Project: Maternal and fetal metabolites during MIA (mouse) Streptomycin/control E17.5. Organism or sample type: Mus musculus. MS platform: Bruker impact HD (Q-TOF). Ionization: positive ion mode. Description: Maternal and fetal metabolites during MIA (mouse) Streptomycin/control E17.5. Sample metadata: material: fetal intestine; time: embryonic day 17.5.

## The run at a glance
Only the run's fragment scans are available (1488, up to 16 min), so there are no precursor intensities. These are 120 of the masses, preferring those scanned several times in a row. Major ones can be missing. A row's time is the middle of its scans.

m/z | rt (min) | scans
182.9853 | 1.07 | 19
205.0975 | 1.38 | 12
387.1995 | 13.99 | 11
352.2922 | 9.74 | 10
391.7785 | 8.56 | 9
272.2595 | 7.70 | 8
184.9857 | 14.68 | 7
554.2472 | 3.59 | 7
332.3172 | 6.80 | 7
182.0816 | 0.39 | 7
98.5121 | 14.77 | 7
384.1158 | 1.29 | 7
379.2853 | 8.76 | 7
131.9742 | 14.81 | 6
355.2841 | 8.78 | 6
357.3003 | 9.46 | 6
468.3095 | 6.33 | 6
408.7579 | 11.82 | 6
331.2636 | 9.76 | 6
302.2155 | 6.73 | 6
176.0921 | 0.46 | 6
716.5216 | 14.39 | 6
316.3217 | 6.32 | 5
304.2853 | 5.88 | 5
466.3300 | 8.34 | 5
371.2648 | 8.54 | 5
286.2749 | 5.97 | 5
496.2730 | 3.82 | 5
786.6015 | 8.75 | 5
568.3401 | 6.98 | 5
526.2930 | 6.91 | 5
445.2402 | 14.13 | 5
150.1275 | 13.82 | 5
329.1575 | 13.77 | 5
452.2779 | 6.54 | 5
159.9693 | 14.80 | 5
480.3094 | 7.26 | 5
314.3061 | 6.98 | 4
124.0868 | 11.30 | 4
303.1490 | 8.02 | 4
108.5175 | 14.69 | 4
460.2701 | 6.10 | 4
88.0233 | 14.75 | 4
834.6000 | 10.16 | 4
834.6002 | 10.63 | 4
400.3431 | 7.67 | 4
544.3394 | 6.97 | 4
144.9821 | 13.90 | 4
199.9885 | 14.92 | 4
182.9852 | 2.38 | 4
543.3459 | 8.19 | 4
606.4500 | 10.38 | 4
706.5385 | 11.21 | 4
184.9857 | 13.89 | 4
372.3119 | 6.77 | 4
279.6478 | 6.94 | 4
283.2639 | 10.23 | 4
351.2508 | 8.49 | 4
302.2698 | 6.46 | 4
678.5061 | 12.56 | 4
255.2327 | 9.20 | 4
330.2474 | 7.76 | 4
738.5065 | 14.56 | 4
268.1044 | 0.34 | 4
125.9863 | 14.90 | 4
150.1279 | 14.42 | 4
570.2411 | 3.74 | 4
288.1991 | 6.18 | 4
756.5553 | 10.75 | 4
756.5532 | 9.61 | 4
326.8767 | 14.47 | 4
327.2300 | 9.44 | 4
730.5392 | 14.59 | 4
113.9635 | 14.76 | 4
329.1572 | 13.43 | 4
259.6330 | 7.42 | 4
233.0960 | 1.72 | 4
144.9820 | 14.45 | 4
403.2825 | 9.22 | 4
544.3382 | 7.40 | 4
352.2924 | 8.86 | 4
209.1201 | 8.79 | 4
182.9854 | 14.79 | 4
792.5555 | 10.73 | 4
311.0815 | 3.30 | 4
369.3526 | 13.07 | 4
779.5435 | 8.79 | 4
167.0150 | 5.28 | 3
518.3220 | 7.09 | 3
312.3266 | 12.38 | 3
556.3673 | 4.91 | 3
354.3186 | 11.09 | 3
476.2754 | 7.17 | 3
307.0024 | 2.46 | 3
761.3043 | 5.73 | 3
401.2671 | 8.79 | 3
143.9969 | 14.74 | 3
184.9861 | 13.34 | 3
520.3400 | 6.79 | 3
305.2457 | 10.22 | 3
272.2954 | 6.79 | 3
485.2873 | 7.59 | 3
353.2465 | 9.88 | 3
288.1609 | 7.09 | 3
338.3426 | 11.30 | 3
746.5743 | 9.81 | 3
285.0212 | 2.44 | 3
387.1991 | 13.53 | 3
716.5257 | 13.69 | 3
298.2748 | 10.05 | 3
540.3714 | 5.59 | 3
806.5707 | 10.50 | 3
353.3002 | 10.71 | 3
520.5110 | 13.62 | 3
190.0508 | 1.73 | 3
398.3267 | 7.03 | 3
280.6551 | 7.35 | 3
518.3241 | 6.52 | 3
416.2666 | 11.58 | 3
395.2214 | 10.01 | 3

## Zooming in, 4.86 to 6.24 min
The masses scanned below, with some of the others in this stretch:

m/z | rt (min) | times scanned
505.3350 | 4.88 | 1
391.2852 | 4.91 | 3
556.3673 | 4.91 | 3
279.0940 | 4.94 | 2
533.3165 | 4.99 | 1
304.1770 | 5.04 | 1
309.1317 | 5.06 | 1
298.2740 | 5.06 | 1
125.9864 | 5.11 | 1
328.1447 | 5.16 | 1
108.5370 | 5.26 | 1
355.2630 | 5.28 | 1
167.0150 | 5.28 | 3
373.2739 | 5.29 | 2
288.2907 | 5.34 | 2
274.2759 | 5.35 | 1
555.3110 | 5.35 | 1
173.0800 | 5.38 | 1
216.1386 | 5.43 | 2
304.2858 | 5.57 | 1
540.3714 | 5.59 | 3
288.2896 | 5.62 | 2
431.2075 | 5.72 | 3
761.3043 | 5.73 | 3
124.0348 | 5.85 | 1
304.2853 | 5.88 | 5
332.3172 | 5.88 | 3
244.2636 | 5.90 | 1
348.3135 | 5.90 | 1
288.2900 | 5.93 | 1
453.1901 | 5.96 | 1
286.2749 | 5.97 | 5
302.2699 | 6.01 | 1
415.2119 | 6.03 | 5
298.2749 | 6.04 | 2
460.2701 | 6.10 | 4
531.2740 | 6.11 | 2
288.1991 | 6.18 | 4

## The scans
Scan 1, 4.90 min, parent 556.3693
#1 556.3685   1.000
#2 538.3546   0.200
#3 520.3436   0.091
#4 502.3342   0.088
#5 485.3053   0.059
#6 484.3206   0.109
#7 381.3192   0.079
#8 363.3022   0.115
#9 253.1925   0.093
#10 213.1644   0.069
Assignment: Formula: undetermined. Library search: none.

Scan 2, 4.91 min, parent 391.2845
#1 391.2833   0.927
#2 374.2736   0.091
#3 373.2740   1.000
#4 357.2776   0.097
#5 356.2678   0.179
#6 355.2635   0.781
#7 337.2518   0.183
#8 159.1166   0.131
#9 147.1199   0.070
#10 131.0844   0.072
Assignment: Ion formula C24H39O4+; adduct and structure open. (p = 1.00). Class: Steroids and steroid derivatives.
Structure candidates, most likely first: 3beta-Hydroxy-11-oxo-5beta-cholan-24-oic Acid, CC(CCC(=O)O)C1CCC2C3CCC4CC(O)CCC4(C)C3C(=O)CC12C as [M+H]+, p=6%; cholic acid, CC(CCC(=O)O)C1CCC2C3C(O)CC4CC(O)CCC4(C)C3CC(O)C12C as [M+H-H2O]+, p=4%; 3a,7k-chenodeoxy-cholic-acid, CC(CCC(=O)O)C1CCC2C3C(=O)CC4CC(O)CCC4(C)C3CCC12C as [M+H]+, p=4%; not listed, p=86%
Peak formulas, by exact mass: 159.1166: C12H15+; 337.2518: C24H33O+ loss of 3 H2O; 355.2635: C24H35O2+ loss of 2 H2O; 373.2740: C24H37O3+ loss of H2O; 391.2833: precursor

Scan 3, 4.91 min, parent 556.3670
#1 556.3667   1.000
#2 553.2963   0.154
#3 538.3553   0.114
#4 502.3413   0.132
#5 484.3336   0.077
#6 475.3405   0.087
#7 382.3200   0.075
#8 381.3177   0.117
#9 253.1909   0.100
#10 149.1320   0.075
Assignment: Best ion formula, uncertain: C30H54NO6S+.

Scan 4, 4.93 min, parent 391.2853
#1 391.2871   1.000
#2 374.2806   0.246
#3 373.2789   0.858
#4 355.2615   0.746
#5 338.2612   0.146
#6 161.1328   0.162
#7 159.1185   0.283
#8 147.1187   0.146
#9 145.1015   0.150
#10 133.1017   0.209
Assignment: Low-mass fragments fit 161.1328 C12H17+, 145.1015 C11H13+, 133.1017 C10H13+. Formula: undetermined. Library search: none.

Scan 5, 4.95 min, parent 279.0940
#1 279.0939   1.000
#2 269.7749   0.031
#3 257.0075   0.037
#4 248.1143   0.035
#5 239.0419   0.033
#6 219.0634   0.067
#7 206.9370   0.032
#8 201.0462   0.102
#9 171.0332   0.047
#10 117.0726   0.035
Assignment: [M+H]+ of C18H15OP; best candidate, uncertain: Triphenylphosphine oxide, O=P(c1ccccc1)(c1ccccc1)c1ccccc1.

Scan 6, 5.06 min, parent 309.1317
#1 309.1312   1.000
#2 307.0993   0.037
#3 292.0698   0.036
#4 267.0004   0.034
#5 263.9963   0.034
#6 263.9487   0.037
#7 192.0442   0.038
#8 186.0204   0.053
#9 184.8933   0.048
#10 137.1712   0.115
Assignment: Best ion formula, uncertain: C14H22NaO6+. Another ion of the same compound would help confirm this.

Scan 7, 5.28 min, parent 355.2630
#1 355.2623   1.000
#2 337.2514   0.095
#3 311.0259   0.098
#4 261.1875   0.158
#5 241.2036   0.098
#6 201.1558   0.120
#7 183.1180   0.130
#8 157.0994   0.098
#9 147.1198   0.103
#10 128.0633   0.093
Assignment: Best ion formula, uncertain: C24H35O2+.

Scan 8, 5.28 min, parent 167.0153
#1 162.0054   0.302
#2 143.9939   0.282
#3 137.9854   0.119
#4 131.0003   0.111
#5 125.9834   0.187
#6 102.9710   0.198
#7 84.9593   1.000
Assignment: Likely manganese adduct ion: MnC6H10NO+. (p = 0.63)

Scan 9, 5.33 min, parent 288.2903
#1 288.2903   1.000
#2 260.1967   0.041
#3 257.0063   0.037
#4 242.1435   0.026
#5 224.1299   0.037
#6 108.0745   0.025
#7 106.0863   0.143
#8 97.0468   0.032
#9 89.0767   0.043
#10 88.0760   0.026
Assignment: Ion formula C17H38NO2+; adduct and structure open.

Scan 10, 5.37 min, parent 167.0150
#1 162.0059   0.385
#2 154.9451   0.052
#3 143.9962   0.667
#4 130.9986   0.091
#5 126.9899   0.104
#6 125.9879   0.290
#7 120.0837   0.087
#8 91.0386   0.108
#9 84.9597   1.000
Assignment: Likely manganese adduct ion: MnC6H10NO+. (p = 0.63)

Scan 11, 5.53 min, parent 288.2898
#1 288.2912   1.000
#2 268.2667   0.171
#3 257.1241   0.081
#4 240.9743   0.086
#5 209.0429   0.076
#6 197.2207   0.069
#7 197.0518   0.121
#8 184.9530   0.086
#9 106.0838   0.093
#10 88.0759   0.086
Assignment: Best ion formula, uncertain: C17H38NO2+.

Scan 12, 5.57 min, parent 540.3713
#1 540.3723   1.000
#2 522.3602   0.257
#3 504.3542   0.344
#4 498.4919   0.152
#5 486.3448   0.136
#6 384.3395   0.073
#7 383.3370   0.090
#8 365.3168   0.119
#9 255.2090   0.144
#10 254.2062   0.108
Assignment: Mass differences fit H2O to 522.3602. Formula: undetermined. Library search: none.

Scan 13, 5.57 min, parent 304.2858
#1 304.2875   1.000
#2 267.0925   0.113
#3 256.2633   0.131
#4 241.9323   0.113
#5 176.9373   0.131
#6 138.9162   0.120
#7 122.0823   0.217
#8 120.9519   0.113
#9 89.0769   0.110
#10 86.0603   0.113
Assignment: Low-mass fragments fit 86.0603 C4H8NO+. Formula: undetermined. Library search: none.

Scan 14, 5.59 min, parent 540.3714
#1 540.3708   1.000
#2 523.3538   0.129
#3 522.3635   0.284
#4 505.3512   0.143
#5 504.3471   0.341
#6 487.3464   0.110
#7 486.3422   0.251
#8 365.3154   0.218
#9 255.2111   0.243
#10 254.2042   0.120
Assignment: Best ion formula, uncertain: C30H54NO5S+.

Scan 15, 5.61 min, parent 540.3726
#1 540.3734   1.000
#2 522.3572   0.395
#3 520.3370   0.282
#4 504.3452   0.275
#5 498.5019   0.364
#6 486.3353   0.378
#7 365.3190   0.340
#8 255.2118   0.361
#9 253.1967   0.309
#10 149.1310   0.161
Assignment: Best ion formula, uncertain: C30H54NO5S+.

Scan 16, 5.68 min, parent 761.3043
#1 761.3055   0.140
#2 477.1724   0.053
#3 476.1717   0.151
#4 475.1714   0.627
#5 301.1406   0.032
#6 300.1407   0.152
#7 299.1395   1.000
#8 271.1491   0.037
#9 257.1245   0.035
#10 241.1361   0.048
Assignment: [M+H]+ of C39H44N4O12; a weak lead is Bilirubin glucuronide, C=CC1=C(C)C(=Cc2[nH]c(Cc3[nH]c(C=C4NC(=O)C(C)=C4C=C)c(C)c3CCC(=O)O)c(CCC(=O)OC3OC(C(=O)O)C(O)C(O)C3O)c2C)NC1=O or something close to it. (p = 0.52). Class: Tetrapyrroles and derivatives.
Structure candidates for C39H44N4O12 [M+H]+, most likely first: Bilirubin glucuronide, C=CC1=C(C)C(=Cc2[nH]c(Cc3[nH]c(C=C4NC(=O)C(C)=C4C=C)c(C)c3CCC(=O)O)c(CCC(=O)OC3OC(C(=O)O)C(O)C(O)C3O)c2C)NC1=O, p=23%; mono(glucosyluronic acid)bilirubin, C=CC1=C(C)C(=Cc2[nH]c(Cc3[nH]c(C=C4NC(=O)C(C)=C4C=C)c(C)c3CCC(=O)OC3OC(C(=O)O)C(O)C(O)C3O)c(CCC(=O)O)c2C)NC1=O, p=21%; C=CC1=C(C)C(=Cc2[nH]c(Cc3[nH]c(C=C4NC(=O)C(C)=C4C=C)c(C)c3CCC(=O)O)c(CCC(=O)OC3C(O)C(O)OC(C(=O)O)C3O)c2C)NC1=O, p=3%; C=CC1=C(C)C(=Cc2[nH]c(Cc3[nH]c(C=C4NC(=O)C(C)=C4C=C)c(C)c3CCC(=O)O)c(CCC(=O)OC3C(O)OC(C(=O)O)C(O)C3O)c2C)NC1=O, p=3%; not listed, p=50%
Peak formulas, by exact mass: 299.1395: C17H19N2O3+; 475.1714: C23H27N2O9+; 476.1717: C27H26NO7+; 761.3055: precursor

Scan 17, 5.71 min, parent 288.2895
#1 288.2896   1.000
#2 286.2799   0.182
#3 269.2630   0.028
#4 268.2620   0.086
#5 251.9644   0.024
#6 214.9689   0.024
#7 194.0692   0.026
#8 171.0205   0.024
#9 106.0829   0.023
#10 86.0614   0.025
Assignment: Ion formula C17H38NO2+; adduct and structure open. This scan alone may not settle the call.

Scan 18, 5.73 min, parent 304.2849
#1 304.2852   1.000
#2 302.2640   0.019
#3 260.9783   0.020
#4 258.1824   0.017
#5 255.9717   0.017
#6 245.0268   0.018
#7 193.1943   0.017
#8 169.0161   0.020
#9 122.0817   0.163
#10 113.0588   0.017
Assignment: Best ion formula, uncertain: C17H38NO3+. (p = 0.80).
Peak formulas, by exact mass: 113.0588: C6H9O2+; 122.0817: C4H12NO3+; 193.1943: C14H25+; 304.2852: precursor

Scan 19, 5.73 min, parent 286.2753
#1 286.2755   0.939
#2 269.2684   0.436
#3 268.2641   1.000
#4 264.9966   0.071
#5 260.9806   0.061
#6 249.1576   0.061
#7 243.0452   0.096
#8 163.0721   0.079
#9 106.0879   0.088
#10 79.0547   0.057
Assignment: Best ion formula, uncertain: C17H36NO2+. This scan alone may not settle the call. (p = 0.83).
Peak formulas, by exact mass: 79.0547: C6H7+; 268.2641: C17H34NO+ loss of H2O; 286.2755: precursor

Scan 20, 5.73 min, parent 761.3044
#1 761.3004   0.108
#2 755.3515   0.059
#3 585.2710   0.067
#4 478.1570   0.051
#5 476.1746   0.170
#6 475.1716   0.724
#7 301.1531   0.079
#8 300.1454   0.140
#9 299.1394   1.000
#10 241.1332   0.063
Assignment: Best ion formula, uncertain: C39H45N4O12+. (p = 0.69).
Peak formulas, by exact mass: 241.1332: C15H17N2O+; 299.1394: C17H19N2O3+; 475.1716: C23H27N2O9+; 585.2710: C33H37N4O6+; 761.3004: precursor

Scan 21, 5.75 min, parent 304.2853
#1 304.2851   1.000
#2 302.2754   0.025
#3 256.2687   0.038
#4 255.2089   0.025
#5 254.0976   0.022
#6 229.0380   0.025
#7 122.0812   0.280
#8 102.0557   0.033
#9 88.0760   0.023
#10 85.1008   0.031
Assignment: Best ion formula, uncertain: C17H38NO3+. (p = 0.86).
Peak formulas, by exact mass: 85.1008: C6H13+; 88.0760: C4H10NO+; 102.0557: C4H8NO2+; 122.0812: C4H12NO3+; 304.2851: precursor

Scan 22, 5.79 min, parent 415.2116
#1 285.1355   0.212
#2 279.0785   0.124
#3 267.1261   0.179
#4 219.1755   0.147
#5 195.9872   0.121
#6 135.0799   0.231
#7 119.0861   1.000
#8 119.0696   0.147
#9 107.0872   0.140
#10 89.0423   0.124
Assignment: Likely formula C24H30O6 ([M+H]+, ion C24H31O6+). (p = 0.80).
Structure candidates, most likely first: Dimethyldibenzylidene sorbitol, Cc1ccc(C2OC3COC(c4ccc(C)c(C)c4)OC3C(C(O)CO)O2)cc1C as [M+H]+, p=23%; CCc1ccc(C2OC3COC(c4ccc(CC)cc4)OC3C(C(O)CO)O2)cc1 as [M+H]+, p=15%; Schizandrin, COc1cc2c(c(OC)c1OC)-c1c(cc(OC)c(OC)c1OC)CC(C)(O)C(C)C2 as [M+H-H2O]+, p=13%; Cc1ccc(C2OC3COC(c4ccc(C)cc4C)OC3C(C(O)CO)O2)c(C)c1 as [M+H]+, p=6%; Cc1ccc(C)c(C2OC3COC(c4cc(C)ccc4C)OC3C(C(O)CO)O2)c1 as [M+H]+, p=5%; not listed, p=38%
Peak formulas, by exact mass: 119.0696: C5H11O3+; 119.0861: C9H11+; 135.0799: C9H11O+

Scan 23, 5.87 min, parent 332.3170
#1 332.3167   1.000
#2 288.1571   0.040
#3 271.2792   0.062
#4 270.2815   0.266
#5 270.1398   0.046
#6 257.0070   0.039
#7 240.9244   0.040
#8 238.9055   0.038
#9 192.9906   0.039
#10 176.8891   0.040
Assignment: Ion formula C19H42NO3+; adduct and structure open. This scan alone may not settle the call.

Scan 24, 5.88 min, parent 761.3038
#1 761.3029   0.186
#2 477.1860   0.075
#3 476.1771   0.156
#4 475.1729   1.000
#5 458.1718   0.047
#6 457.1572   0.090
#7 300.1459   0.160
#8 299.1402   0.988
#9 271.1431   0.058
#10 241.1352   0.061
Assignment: [M+H]+ of C39H44N4O12; a weak lead is Bilirubin glucuronide, C=CC1=C(C)C(=Cc2[nH]c(Cc3[nH]c(C=C4NC(=O)C(C)=C4C=C)c(C)c3CCC(=O)O)c(CCC(=O)OC3OC(C(=O)O)C(O)C(O)C3O)c2C)NC1=O or something close to it.

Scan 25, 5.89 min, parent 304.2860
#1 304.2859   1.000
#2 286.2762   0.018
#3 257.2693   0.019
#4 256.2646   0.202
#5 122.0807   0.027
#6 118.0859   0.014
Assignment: Ion formula C17H38NO3+; adduct and structure open.

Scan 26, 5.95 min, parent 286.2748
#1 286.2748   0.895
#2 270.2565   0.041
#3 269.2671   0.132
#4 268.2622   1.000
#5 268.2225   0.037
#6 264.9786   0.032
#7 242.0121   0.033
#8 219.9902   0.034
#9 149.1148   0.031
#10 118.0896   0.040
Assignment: Ion formula C17H36NO2+; adduct and structure open. This scan alone may not settle the call.

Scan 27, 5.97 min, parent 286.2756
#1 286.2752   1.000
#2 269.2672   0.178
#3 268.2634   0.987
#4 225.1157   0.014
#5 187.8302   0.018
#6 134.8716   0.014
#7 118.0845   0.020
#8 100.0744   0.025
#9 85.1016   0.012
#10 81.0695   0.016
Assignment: Best ion formula, uncertain: C17H36NO2+. This scan alone may not settle the call. (p = 0.82).
Peak formulas, by exact mass: 268.2634: C17H34NO+ loss of H2O; 286.2752: precursor

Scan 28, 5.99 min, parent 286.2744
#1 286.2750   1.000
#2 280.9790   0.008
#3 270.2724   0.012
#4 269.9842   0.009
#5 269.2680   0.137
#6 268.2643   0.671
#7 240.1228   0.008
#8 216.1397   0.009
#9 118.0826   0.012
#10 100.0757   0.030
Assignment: Likely formula C17H35NO2 ([M+H]+, ion C17H36NO2+). This scan alone may not settle the call. (p = 0.74).
Peak formulas, by exact mass: 100.0757: C5H10NO+; 268.2643: C17H34NO+ loss of H2O; 286.2750: precursor

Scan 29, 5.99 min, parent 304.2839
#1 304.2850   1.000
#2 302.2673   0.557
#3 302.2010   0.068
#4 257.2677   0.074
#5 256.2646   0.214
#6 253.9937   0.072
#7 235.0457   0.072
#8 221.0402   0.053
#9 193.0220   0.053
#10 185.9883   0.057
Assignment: Best ion formula, uncertain: C17H38NO3+. This scan alone may not settle the call.

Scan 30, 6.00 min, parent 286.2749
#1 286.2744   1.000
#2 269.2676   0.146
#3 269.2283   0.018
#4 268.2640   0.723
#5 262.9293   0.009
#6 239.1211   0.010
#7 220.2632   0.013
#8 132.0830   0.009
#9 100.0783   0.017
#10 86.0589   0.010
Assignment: Likely formula C17H35NO2 ([M+H]+, ion C17H36NO2+). This scan alone may not settle the call. (p = 0.72).
Peak formulas, by exact mass: 268.2640: C17H34NO+ loss of H2O; 286.2744: precursor

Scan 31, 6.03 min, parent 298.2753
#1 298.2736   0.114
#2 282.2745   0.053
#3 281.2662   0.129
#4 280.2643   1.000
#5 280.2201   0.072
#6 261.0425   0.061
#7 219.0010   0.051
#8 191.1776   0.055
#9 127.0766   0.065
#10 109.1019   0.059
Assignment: A weak lead: SPB 18:2;O2, C18H35NO2, [M+H]+. This scan alone may not settle the call. (p = 0.51).
Peak formulas, by exact mass: 109.1019: C8H13+; 280.2643: C18H34NO+ loss of H2O; 298.2736: precursor

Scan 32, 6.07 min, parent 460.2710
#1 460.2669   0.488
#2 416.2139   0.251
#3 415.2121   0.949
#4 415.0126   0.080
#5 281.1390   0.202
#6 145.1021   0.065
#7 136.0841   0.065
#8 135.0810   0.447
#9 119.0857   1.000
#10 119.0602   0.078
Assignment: Mass differences fit C2H7N to 415.2121. Low-mass fragments fit 135.0810 C9H11O+, 119.0857 C9H11+, 119.0602 C7H7N2+. Formula: undetermined. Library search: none.

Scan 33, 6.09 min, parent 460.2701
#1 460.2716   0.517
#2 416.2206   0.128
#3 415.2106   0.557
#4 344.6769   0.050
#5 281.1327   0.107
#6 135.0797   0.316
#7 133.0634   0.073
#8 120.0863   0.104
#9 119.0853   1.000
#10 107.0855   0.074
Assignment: Best ion formula, uncertain: C26H38NO6+. (p = 0.59).
Peak formulas, by exact mass: 107.0855: C8H11+; 119.0853: C9H11+; 135.0797: C9H11O+; 415.2106: C24H31O6+ loss of C2H7N; 416.2206: C24H32O6+•; 460.2716: precursor

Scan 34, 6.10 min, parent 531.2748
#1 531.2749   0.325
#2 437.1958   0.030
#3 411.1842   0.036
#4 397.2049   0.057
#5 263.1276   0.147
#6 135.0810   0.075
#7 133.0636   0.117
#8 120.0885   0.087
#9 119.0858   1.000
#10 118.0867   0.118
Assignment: Low-mass fragments fit 135.0810 C9H11O+, 119.0858 C9H11+, 118.0867 C5H12NO2+. Formula: undetermined. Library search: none.

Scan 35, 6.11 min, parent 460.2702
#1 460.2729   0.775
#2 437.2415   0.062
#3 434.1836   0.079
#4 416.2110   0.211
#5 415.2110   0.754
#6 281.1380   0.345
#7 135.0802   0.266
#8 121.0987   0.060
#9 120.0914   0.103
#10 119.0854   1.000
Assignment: Mass differences fit C2H7N to 415.2110. Low-mass fragments fit 135.0802 C9H11O+, 119.0854 C9H11+. Formula candidates: C26H38NO6+ 0.37. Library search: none.

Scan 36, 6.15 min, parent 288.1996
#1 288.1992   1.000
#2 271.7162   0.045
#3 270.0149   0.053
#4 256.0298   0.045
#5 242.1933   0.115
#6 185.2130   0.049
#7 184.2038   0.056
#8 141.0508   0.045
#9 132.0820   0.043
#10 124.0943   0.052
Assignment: Best ion formula, uncertain: C15H30NO2S+. This scan alone may not settle the call.

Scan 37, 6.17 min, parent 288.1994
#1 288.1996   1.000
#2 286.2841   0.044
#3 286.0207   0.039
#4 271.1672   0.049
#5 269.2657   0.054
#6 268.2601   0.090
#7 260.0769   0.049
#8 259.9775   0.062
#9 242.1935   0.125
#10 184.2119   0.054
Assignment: Best ion formula, uncertain: C15H30NO2S+. This scan alone may not settle the call.

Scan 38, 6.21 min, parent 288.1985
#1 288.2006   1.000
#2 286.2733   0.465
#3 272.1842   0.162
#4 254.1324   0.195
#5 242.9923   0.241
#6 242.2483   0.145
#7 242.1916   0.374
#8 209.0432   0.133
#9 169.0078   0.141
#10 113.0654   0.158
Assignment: Best ion formula, uncertain: C15H30NO2S+. This scan alone may not settle the call. Some main peaks are unassigned, so the spectrum may be mixed.

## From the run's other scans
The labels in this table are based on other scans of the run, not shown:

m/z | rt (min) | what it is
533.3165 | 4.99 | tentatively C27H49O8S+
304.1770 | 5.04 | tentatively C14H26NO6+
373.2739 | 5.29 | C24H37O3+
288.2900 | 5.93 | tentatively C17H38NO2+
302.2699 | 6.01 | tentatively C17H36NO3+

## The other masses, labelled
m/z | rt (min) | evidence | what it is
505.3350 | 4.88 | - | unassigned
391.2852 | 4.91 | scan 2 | C24H39O4+
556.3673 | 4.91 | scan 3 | tentatively C30H54NO6S+
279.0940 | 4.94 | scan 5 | tentatively Triphenylphosphine oxide, C18H15OP [M+H]+, usually a lab contaminant
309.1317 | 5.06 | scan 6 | tentatively C14H22NaO6+
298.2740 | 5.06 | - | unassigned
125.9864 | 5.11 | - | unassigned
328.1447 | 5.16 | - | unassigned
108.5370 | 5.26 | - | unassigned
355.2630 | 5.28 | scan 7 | tentatively C24H35O2+
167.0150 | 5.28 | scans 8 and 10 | probably a manganese adduct ion
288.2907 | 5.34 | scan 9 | probably C17H38NO2+
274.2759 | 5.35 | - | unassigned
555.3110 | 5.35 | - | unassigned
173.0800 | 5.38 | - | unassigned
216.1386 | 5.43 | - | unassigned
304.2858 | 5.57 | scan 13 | unassigned
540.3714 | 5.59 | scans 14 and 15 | tentatively C30H54NO5S+
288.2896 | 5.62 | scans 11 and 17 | tentatively C17H38NO2+
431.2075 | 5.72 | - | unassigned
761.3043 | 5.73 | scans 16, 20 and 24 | tentatively Bilirubin glucuronide or an isomer, C39H44N4O12 [M+H]+
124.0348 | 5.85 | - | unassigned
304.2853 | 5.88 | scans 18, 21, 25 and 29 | tentatively C17H38NO3+
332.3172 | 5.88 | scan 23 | probably C19H42NO3+
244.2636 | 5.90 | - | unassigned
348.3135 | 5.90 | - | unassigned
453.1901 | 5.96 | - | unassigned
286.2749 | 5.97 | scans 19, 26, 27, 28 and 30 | probably C17H35NO2 [M+H]+
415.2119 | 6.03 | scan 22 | probably C24H30O6 [M+H]+
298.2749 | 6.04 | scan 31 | tentatively SPB 18:2;O2, C18H35NO2 [M+H]+
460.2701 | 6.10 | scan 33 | tentatively C26H38NO6+
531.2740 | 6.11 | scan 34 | unassigned
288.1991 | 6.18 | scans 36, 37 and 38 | tentatively C15H30NO2S+